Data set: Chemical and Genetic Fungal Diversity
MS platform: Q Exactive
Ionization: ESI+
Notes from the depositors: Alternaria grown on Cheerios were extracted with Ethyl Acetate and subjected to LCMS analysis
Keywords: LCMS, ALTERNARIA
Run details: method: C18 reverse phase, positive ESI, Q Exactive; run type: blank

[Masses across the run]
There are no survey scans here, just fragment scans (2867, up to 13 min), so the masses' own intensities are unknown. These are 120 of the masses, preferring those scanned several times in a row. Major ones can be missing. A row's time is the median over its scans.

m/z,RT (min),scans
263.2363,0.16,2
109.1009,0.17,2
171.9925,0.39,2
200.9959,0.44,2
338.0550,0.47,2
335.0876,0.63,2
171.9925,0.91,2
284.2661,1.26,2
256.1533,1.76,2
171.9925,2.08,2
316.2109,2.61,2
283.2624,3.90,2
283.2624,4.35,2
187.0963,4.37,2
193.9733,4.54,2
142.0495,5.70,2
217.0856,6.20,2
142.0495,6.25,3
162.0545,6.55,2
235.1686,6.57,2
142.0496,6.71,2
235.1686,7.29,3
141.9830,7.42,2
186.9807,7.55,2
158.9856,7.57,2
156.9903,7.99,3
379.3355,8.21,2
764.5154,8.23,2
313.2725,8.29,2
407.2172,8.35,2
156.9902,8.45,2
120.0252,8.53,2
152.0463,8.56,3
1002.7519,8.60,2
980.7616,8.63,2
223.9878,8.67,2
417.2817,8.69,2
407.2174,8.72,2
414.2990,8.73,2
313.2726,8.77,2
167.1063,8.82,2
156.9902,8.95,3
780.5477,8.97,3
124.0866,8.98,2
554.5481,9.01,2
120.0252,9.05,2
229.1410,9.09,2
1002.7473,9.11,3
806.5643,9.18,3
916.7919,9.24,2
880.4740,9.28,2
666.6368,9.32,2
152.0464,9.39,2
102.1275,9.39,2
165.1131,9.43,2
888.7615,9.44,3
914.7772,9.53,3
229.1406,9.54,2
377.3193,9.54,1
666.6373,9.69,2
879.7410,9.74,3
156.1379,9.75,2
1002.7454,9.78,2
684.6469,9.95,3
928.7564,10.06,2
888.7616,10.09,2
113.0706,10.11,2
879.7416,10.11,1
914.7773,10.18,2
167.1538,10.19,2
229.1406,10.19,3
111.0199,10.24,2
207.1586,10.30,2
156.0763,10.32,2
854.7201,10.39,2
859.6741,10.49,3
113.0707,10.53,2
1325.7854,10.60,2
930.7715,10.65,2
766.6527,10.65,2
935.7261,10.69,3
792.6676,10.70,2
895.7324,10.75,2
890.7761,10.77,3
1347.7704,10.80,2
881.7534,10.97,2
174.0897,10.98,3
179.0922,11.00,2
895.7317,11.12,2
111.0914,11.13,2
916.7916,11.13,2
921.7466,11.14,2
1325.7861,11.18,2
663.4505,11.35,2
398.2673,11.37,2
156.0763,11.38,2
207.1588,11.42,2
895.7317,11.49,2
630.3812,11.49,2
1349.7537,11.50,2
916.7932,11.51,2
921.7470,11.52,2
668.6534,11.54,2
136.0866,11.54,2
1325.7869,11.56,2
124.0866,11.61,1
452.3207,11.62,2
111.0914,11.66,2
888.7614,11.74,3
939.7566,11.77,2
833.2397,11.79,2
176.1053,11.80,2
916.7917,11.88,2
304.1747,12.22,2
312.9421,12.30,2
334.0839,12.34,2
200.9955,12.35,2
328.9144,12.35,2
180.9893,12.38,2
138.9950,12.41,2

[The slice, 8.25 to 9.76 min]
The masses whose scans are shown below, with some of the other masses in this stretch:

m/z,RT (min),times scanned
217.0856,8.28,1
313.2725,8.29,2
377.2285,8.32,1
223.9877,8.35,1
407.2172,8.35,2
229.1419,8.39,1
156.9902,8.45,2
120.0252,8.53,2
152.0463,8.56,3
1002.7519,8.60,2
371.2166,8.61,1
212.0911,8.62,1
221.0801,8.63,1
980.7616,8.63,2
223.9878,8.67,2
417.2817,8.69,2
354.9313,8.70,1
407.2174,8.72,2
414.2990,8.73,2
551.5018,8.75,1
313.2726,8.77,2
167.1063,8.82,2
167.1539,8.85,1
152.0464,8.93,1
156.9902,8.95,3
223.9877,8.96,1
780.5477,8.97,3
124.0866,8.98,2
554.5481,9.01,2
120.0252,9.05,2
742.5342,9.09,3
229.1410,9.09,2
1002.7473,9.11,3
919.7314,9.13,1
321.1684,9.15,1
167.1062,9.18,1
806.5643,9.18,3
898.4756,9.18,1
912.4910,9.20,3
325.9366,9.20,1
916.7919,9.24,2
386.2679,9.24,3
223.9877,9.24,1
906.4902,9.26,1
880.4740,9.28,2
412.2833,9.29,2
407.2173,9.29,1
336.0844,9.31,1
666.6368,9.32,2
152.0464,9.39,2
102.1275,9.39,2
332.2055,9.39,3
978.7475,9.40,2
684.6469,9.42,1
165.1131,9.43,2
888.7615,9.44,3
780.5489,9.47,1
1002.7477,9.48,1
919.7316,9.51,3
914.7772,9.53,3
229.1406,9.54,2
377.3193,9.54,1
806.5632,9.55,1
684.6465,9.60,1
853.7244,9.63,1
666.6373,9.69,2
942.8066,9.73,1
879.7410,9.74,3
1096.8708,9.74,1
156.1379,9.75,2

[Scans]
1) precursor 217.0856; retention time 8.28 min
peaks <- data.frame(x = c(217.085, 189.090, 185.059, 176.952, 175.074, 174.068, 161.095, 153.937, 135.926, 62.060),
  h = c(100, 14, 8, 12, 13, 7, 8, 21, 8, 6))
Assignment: Best ion formula, uncertain: C13H13O3+.

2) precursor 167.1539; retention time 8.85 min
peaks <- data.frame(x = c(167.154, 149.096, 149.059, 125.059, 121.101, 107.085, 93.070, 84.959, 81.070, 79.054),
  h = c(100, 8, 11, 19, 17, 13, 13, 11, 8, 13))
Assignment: Best ion formula, uncertain: C10H19N2+.

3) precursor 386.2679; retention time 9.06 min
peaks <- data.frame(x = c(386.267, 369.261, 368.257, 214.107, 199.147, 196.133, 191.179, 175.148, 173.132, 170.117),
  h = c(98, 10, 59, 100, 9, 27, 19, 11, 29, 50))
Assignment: Likely formula C24H35NO3 ([M+H]+, ion C24H36NO3+). Estimated probability 0.92.
Peak formulas, by exact mass: 386.267: C24H36NO3+ (precursor); 368.257: C24H34NO2+ (H2O lost); 199.147: C15H19+ (C9H17NO3 lost); 196.133: C11H18NO2+ (C13H18O lost); 191.179: C14H23+ (C10H13NO3 lost); 175.148: C13H19+; 173.132: C13H17+; 170.117: C9H16NO2+

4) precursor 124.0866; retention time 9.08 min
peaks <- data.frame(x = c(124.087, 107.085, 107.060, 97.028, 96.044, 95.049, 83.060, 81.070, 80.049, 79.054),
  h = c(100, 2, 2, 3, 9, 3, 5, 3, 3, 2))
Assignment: Ion formula C6H10N3+; adduct and structure open.

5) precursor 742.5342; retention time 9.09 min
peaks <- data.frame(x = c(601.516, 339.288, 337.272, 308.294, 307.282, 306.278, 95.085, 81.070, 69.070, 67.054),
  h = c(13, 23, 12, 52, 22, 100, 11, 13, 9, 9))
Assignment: [M+H]+ of C41H76NO8P; a weak lead is LNAPE 18:1/N-18:2, CCCCCC=CCC=CCCCCCCCC(=O)NCCOP(=O)(O)OCC(O)COC(=O)CCCCCCCC=CCCCCCCCC or something close to it. Estimated probability 0.56. Likely class: Glycerophospholipids.
Peak formulas, by exact mass: 601.516: C39H69O4+ (C2H8NO4P lost); 339.288: C21H39O3+; 337.272: C21H37O3+; 308.294: C20H38NO+; 306.278: C20H36NO+; 95.085: C7H11+; 81.070: C6H9+; 69.070: C5H9+; 67.054: C5H7+

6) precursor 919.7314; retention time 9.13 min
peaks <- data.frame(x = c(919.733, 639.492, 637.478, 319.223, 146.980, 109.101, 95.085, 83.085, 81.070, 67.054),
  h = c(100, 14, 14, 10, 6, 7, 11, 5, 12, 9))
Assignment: Likely formula C57H100O7 ([M+Na]+, ion C57H100NaO7+). Estimated probability 0.74.
Peak formulas, by exact mass: 919.733: C57H100NaO7+ (precursor); 639.492: C39H68NaO5+; 637.478: C39H66NaO5+; 319.223: C18H32NaO3+; 109.101: C8H13+; 95.085: C7H11+; 83.085: C6H11+; 81.070: C6H9+; 67.054: C5H7+

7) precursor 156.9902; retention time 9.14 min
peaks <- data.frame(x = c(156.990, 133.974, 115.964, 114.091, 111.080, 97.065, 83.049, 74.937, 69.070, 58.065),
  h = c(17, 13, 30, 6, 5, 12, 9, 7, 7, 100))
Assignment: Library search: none. No formula scored well.

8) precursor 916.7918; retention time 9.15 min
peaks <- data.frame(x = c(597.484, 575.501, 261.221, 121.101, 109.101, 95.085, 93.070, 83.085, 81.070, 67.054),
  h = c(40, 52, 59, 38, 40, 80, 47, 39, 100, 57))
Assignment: Best ion formula, uncertain: C57H106NO7+. Estimated probability 0.56.
Peak formulas, by exact mass: 575.501: C37H67O4+; 261.221: C18H29O+; 121.101: C9H13+; 109.101: C8H13+; 95.085: C7H11+; 93.070: C7H9+; 83.085: C6H11+; 81.070: C6H9+; 67.054: C5H7+

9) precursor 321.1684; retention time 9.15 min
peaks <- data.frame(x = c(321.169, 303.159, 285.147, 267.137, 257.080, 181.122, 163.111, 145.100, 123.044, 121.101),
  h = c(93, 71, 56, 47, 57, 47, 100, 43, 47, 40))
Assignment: Likely formula C18H24O5 ([M+H]+, ion C18H25O5+). Estimated probability 0.86.
Peak formulas, by exact mass: 321.169: C18H25O5+ (precursor); 303.159: C18H23O4+ (H2O lost); 285.147: C18H21O3+ (2 H2O lost); 267.137: C18H19O2+ (3 H2O lost); 181.122: C11H17O2+ (C7H8O3 lost); 163.111: C11H15O+ (C7H10O4 lost); 145.100: C11H13+ (C7H12O5 lost); 123.044: C7H7O2+ (C11H18O3 lost); 121.101: C9H13+

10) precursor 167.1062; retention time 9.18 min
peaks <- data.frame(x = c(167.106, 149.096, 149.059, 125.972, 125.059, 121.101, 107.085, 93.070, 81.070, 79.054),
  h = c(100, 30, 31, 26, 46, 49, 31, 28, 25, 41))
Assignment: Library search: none. No formula scored well. Mass differences fit H2O to 149.096, C3H6 to 125.059, CH2O2 to 121.101, C2H4O2 to 107.085. Small ions: 149.096 C10H13O+, 125.059 C7H9O2+, 121.101 C9H13+, 107.085 C8H11+, 93.070 C7H9+, 81.070 C6H9+, 79.054 C6H7+.

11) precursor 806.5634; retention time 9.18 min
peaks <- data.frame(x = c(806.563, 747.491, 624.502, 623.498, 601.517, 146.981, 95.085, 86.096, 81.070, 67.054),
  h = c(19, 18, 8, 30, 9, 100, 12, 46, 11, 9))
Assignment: Likely formula C44H82NO8P ([M+Na]+, ion C44H82NNaO8P+). Estimated probability 0.84. Likely class: Glycerophospholipids.
Peak formulas, by exact mass: 806.563: C44H82NNaO8P+ (precursor); 747.491: C41H73NaO8P+ (C3H9N lost); 146.981: C2H5NaO4P+; 95.085: C7H11+; 86.096: C5H12N+; 81.070: C6H9+; 67.054: C5H7+

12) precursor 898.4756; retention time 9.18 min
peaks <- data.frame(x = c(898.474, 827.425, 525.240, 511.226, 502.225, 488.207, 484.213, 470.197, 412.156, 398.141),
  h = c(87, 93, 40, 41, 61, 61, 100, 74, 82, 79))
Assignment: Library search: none. No formula scored well.

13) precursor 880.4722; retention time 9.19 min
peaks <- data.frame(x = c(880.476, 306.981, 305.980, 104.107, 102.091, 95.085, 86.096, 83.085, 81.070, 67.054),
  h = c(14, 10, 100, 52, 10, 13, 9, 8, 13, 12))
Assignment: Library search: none. No formula scored well. Small ions: 104.107 C5H14NO+, 102.091 C5H12NO+, 95.085 C7H11+, 86.096 C5H12N+, 83.085 C6H11+, 81.070 C6H9+, 67.054 C5H7+. Possible markers: 104.107 (choline).

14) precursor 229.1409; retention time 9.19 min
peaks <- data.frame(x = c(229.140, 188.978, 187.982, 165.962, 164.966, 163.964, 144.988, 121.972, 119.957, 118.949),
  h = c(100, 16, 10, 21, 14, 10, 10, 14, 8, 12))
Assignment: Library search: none. No formula scored well.

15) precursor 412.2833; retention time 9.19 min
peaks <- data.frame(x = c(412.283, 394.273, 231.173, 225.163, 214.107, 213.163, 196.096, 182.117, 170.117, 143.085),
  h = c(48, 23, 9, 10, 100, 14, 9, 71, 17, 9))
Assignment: Ion formula C26H38NO3+; adduct and structure open. Estimated probability 0.99.
Peak formulas, by exact mass: 412.283: C26H38NO3+ (precursor); 394.273: C26H36NO2+ (H2O lost); 231.173: C16H23O+ (C10H15NO2 lost); 225.163: C17H21+ (C9H17NO3 lost); 213.163: C16H21+ (C10H17NO3 lost); 196.096: C10H14NO3+; 182.117: C10H16NO2+; 170.117: C9H16NO2+; 143.085: C11H11+

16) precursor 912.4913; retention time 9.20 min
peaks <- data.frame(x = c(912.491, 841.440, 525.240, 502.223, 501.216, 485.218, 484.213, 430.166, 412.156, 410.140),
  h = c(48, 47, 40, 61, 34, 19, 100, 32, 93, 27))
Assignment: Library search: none. No formula scored well.

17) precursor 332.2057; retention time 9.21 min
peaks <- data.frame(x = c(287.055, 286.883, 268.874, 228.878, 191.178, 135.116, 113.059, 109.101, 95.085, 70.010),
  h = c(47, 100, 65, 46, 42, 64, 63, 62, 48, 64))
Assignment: Best ion formula, uncertain: C16H30NO6+. A better scan would help confirm this.

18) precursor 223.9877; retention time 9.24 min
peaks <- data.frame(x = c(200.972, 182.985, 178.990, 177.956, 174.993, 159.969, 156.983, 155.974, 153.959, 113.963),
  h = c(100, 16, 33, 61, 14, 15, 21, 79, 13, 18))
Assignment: Likely inorganic or metal-containing ion. Estimated probability 0.80.

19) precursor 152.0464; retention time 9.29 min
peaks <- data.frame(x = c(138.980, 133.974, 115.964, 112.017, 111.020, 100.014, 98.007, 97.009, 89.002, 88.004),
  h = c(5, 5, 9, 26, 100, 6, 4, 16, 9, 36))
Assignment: Best ion formula, uncertain: C6H11KNO+. Another ion of the same compound would help confirm this. Estimated probability 0.50.
Peak formulas, by exact mass: 111.020: C4H8KO+ (C2H3N lost)

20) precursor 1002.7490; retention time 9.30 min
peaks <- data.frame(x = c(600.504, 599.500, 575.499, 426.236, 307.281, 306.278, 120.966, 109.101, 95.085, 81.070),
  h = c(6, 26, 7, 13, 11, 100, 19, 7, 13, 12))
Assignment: Best ion formula, uncertain: C59H105NO9P+. Another ion of the same compound would help confirm this. Estimated probability 0.62.
Peak formulas, by exact mass: 599.500: C39H67O4+; 306.278: C20H36NO+; 109.101: C8H13+; 95.085: C7H11+; 81.070: C6H9+

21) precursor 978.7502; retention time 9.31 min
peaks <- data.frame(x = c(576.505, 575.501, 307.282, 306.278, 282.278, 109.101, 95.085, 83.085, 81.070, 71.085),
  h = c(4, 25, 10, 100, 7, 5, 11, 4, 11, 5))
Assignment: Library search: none. No formula scored well. Small ions: 95.085 C7H11+, 81.070 C6H9+.

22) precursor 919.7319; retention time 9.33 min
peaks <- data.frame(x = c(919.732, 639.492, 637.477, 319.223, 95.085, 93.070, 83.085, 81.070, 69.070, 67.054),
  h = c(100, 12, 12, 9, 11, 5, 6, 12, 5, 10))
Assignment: Likely formula C57H100O7 ([M+Na]+, ion C57H100NaO7+). Estimated probability 0.75.
Peak formulas, by exact mass: 919.732: C57H100NaO7+ (precursor); 639.492: C39H68NaO5+; 637.477: C39H66NaO5+; 319.223: C18H32NaO3+; 95.085: C7H11+; 93.070: C7H9+; 83.085: C6H11+; 81.070: C6H9+; 69.070: C5H9+; 67.054: C5H7+

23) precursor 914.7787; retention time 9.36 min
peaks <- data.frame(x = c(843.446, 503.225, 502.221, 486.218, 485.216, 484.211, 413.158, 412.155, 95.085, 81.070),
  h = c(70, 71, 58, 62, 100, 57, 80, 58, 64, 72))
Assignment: Ion formula C57H104NO7+; adduct and structure open.

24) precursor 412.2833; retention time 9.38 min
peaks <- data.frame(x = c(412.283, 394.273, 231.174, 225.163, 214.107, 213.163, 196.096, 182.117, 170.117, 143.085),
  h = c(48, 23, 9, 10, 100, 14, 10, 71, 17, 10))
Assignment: Ion formula C26H38NO3+; adduct and structure open. Estimated probability 0.99.
Peak formulas, by exact mass: 412.283: C26H38NO3+ (precursor); 394.273: C26H36NO2+ (H2O lost); 231.174: C16H23O+ (C10H15NO2 lost); 225.163: C17H21+ (C9H17NO3 lost); 213.163: C16H21+ (C10H17NO3 lost); 196.096: C10H14NO3+; 182.117: C10H16NO2+; 170.117: C9H16NO2+; 143.085: C11H11+

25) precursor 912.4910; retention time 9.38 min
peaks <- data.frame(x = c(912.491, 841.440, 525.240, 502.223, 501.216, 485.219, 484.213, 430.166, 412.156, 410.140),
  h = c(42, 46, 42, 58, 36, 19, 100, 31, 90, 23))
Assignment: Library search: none. No formula scored well.

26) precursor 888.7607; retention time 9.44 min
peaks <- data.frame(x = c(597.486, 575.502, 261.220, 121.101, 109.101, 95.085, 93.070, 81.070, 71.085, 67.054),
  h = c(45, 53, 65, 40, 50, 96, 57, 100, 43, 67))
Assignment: Best ion formula, uncertain: C55H102NO7+.
Peak formulas, by exact mass: 575.502: C37H67O4+; 261.220: C18H29O+; 121.101: C9H13+; 109.101: C8H13+; 95.085: C7H11+; 93.070: C7H9+; 81.070: C6H9+; 71.085: C5H11+; 67.054: C5H7+

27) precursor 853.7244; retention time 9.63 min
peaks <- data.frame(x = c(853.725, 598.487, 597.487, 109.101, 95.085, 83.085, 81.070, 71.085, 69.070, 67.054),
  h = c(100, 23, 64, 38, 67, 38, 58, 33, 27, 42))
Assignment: Likely formula C53H98O6 ([M+Na]+, ion C53H98NaO6+). Estimated probability 0.70.
Peak formulas, by exact mass: 853.725: C53H98NaO6+ (precursor); 109.101: C8H13+; 95.085: C7H11+; 83.085: C6H11+; 81.070: C6H9+; 71.085: C5H11+; 69.070: C5H9+; 67.054: C5H7+

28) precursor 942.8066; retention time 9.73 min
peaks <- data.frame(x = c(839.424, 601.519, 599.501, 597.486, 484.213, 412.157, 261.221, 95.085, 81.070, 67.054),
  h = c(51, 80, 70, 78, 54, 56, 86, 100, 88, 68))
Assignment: Best ion formula, uncertain: C59H108NO7+.
Peak formulas, by exact mass: 601.519: C39H69O4+; 599.501: C39H67O4+; 597.486: C39H65O4+; 261.221: C18H29O+; 95.085: C7H11+; 81.070: C6H9+; 67.054: C5H7+

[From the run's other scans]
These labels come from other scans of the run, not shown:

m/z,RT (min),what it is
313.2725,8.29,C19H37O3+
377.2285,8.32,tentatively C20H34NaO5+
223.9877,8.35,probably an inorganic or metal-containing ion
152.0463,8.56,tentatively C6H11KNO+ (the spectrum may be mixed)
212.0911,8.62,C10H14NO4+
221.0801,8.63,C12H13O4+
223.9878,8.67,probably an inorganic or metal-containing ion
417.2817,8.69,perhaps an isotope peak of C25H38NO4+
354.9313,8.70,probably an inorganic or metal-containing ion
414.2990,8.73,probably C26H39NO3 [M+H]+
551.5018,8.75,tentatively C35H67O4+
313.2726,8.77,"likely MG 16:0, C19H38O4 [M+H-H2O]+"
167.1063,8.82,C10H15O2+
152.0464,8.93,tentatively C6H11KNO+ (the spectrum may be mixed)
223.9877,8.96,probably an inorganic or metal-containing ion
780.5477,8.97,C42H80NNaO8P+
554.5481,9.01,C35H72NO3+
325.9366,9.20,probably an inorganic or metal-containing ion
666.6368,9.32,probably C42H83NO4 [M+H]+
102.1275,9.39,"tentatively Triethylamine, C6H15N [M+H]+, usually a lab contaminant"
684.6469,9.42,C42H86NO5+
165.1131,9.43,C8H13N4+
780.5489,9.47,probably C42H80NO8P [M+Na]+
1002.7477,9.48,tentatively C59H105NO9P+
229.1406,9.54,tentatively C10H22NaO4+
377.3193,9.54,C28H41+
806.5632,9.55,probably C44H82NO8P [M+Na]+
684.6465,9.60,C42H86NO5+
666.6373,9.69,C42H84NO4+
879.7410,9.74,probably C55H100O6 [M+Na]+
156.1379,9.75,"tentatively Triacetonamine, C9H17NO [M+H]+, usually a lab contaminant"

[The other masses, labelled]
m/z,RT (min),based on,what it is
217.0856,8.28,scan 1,tentatively C13H13O3+
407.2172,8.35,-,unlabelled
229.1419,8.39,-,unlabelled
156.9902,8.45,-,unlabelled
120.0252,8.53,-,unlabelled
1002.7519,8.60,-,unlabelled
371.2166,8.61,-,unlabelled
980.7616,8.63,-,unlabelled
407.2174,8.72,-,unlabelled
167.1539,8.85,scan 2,tentatively C10H19N2+
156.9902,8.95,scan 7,unlabelled
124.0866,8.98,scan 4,probably C6H10N3+
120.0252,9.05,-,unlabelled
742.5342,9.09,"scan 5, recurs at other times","tentatively LNAPE 18:1/N-18:2 or an isomer, C41H76NO8P [M+H]+ (perhaps background, or a peak's tail)"
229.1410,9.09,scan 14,unlabelled
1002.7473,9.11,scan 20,tentatively C59H105NO9P+
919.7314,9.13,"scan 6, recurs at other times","probably C57H100O7 [M+Na]+ (perhaps background, or a peak's tail)"
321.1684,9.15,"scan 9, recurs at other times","probably C18H24O5 [M+H]+ (perhaps background, or a peak's tail)"
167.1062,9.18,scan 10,unlabelled
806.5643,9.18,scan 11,probably C44H82NO8P [M+Na]+
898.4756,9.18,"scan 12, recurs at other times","unlabelled (perhaps background, or a peak's tail)"
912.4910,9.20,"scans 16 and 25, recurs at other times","unlabelled (perhaps background, or a peak's tail)"
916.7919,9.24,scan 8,tentatively C57H106NO7+
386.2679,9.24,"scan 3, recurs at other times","probably C24H35NO3 [M+H]+ (perhaps background, or a peak's tail)"
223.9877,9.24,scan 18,probably an inorganic or metal-containing ion
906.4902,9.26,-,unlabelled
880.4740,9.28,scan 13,unlabelled
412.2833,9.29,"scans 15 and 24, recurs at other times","C26H38NO3+ (perhaps background, or a peak's tail)"
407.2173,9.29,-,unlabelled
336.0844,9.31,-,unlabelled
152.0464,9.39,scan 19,tentatively C6H11KNO+
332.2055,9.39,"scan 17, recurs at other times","tentatively C16H30NO6+ (perhaps background, or a peak's tail)"
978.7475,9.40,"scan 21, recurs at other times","unlabelled (perhaps background, or a peak's tail)"
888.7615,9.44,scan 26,tentatively C55H102NO7+
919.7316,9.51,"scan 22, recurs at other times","probably C57H100O7 [M+Na]+ (perhaps background, or a peak's tail)"
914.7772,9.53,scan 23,probably C57H104NO7+
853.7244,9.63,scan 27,probably C53H98O6 [M+Na]+
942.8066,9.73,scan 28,tentatively C59H108NO7+
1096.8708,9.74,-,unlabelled